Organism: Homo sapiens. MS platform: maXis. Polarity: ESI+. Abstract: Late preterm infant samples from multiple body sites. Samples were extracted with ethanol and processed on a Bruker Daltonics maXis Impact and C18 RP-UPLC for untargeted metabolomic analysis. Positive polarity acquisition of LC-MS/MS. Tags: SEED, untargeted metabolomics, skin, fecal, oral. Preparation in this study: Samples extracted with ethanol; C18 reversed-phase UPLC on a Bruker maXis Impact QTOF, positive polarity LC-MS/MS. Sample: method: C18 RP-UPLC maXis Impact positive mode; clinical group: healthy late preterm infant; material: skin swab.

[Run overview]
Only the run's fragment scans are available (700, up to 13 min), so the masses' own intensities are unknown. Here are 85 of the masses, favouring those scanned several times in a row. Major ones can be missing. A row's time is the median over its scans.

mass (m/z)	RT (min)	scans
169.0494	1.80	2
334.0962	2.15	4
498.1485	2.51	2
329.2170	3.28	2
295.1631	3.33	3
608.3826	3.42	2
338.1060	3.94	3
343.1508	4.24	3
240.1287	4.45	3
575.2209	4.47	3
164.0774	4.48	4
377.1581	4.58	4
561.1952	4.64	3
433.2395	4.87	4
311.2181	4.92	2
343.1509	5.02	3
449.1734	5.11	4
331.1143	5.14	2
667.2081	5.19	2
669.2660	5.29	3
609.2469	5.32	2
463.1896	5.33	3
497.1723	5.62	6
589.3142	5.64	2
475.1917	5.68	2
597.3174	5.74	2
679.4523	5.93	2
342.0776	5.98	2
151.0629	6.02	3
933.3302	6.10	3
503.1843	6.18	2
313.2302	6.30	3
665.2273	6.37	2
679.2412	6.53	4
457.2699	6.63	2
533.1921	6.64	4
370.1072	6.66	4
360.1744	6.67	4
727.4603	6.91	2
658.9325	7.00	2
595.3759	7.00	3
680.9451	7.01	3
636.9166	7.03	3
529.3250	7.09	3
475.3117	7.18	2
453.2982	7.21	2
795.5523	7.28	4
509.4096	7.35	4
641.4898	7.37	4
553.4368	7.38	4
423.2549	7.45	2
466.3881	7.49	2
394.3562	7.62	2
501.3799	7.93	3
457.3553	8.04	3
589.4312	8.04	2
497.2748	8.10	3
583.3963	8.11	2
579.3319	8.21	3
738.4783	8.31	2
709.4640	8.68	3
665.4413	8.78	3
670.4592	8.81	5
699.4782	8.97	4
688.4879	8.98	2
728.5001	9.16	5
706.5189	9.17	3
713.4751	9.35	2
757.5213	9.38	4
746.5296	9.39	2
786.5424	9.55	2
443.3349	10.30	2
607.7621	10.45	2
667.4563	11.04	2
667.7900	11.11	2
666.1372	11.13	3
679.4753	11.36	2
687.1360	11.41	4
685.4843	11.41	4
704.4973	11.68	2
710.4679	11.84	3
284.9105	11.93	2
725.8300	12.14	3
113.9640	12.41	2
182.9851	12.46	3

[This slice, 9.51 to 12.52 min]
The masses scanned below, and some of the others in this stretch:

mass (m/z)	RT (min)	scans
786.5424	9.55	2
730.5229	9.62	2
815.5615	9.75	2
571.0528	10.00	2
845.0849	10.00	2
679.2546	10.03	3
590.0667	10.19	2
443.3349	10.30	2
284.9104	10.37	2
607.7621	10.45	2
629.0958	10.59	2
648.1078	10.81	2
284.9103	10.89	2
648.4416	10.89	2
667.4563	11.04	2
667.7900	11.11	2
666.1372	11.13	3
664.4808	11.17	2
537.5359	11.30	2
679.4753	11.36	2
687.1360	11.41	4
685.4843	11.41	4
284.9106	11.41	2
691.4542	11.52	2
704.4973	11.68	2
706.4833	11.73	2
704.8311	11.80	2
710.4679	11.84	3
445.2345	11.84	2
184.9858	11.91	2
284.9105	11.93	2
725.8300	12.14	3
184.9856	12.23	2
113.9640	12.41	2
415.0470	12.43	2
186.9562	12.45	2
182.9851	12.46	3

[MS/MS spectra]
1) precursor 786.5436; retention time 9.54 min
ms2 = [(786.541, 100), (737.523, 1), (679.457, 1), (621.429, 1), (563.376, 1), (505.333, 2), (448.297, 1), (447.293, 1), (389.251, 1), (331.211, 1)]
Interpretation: Probably PC O-36:6, C44H78NO7P, as [M+Na]+. Another ion of the same compound would help confirm this. Confidence 0.72.

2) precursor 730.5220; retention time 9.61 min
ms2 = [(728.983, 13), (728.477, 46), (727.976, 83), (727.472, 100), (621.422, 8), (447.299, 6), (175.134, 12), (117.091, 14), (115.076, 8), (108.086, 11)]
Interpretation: Best ion formula, uncertain: C36H76NO13+. Much of the strong signal is not assigned to this ion.

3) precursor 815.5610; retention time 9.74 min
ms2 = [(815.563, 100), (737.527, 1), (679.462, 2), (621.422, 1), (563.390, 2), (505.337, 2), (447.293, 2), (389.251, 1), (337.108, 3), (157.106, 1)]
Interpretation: Best ion formula, uncertain: C46H81NaO8P+. Another ion of the same compound would help confirm this.

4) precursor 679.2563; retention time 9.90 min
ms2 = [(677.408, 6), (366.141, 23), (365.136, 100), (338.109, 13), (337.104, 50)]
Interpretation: Ranked ion formulas (unconfirmed): C33H43O15+ 0.12. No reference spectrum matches.

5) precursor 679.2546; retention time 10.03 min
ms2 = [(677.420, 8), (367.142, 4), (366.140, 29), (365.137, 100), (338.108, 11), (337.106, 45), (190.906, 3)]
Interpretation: Ranked ion formulas (unconfirmed): C40H39O10+ 0.15. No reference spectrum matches.

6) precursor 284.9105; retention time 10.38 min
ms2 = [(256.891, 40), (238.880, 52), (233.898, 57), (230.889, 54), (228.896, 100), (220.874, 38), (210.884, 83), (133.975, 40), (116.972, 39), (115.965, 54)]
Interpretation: Reads as inorganic or metal-containing ion. Confidence 0.80.

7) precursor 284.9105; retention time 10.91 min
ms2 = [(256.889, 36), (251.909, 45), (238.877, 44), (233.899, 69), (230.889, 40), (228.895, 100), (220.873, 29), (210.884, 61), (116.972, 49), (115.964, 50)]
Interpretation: Reads as inorganic or metal-containing ion. Confidence 0.80.

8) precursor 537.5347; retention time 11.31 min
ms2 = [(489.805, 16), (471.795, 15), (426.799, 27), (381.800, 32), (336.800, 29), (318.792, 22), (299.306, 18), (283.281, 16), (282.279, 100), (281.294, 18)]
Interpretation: [M+H]+ of C34H68N2O2; a weak lead is N-[2-(hexadecanoylamino)ethyl]hexadecanamide, CCCCCCCCCCCCCCCC(=O)NCCNC(=O)CCCCCCCCCCCCCCC or something close to it. Much of the strong signal is not assigned to this ion.

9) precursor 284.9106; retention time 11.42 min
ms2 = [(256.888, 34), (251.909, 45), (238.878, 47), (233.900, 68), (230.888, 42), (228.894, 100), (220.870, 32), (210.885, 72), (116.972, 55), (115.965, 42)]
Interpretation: Reads as inorganic or metal-containing ion. Confidence 0.80.

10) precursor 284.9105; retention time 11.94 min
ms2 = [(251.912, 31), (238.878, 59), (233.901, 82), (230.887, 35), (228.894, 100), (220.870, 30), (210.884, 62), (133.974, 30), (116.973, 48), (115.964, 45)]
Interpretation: Reads as inorganic or metal-containing ion. Confidence 0.80.

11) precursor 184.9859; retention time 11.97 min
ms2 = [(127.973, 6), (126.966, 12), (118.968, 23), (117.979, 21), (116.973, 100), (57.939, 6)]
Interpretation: Reads as inorganic or metal-containing ion. Confidence 0.80.

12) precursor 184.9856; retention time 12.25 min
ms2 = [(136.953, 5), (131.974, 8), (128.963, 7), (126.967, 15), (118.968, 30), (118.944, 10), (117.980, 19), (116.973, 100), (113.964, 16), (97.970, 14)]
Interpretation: Reads as inorganic or metal-containing ion. Confidence 0.80.

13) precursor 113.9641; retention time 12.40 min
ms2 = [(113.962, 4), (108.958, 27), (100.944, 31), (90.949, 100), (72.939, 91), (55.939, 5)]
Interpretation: Reads as inorganic or metal-containing ion. Confidence 0.80.

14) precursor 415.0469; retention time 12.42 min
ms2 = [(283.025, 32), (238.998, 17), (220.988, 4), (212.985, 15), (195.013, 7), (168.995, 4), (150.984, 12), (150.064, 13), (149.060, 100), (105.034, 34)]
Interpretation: Ranked ion formulas (unconfirmed): C18H16NaO8S+ 0.10. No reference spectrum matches.

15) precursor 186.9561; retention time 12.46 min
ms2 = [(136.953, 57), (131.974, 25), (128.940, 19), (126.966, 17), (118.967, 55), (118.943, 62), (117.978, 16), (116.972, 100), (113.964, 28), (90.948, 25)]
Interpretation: Reads as inorganic or metal-containing ion. Confidence 0.80.

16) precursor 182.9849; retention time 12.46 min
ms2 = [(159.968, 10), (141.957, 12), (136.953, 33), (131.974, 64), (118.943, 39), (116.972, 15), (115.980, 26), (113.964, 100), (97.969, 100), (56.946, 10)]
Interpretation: Reads as inorganic or metal-containing ion. Confidence 0.80.

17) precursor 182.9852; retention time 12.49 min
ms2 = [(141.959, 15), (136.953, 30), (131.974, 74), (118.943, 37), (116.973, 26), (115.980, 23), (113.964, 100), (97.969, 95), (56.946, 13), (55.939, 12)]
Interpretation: Reads as inorganic or metal-containing ion. Confidence 0.80.

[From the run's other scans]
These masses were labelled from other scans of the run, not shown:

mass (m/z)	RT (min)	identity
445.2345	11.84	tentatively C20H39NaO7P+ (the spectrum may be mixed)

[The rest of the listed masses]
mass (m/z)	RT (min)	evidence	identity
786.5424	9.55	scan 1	likely PC O-36:6, C44H78NO7P [M+Na]+
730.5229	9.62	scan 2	tentatively C36H76NO13+ (the spectrum may be mixed)
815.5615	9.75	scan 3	tentatively C46H81NaO8P+
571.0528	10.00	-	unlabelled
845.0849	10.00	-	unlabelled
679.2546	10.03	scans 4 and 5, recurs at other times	unlabelled (perhaps background, or a peak's tail)
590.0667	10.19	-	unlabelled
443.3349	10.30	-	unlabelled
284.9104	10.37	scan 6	probably an inorganic or metal-containing ion
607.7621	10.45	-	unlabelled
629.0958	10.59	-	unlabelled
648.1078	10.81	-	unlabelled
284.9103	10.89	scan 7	probably an inorganic or metal-containing ion
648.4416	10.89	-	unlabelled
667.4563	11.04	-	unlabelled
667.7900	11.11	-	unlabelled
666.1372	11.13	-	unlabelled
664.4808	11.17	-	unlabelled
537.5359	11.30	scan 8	tentatively N-[2-(hexadecanoylamino)ethyl]hexadecanamide or an isomer, C34H68N2O2 [M+H]+ (the spectrum may be mixed), usually a lab contaminant
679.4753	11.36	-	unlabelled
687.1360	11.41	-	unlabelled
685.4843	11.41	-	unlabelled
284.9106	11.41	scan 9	probably an inorganic or metal-containing ion
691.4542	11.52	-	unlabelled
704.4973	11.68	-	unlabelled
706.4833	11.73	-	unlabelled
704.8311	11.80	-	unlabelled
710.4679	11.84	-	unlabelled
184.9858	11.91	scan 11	probably an inorganic or metal-containing ion
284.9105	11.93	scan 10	probably an inorganic or metal-containing ion
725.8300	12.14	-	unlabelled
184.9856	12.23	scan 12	probably an inorganic or metal-containing ion
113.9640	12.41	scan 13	probably an inorganic or metal-containing ion
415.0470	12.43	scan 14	unlabelled
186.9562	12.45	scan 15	probably an inorganic or metal-containing ion
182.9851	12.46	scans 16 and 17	probably an inorganic or metal-containing ion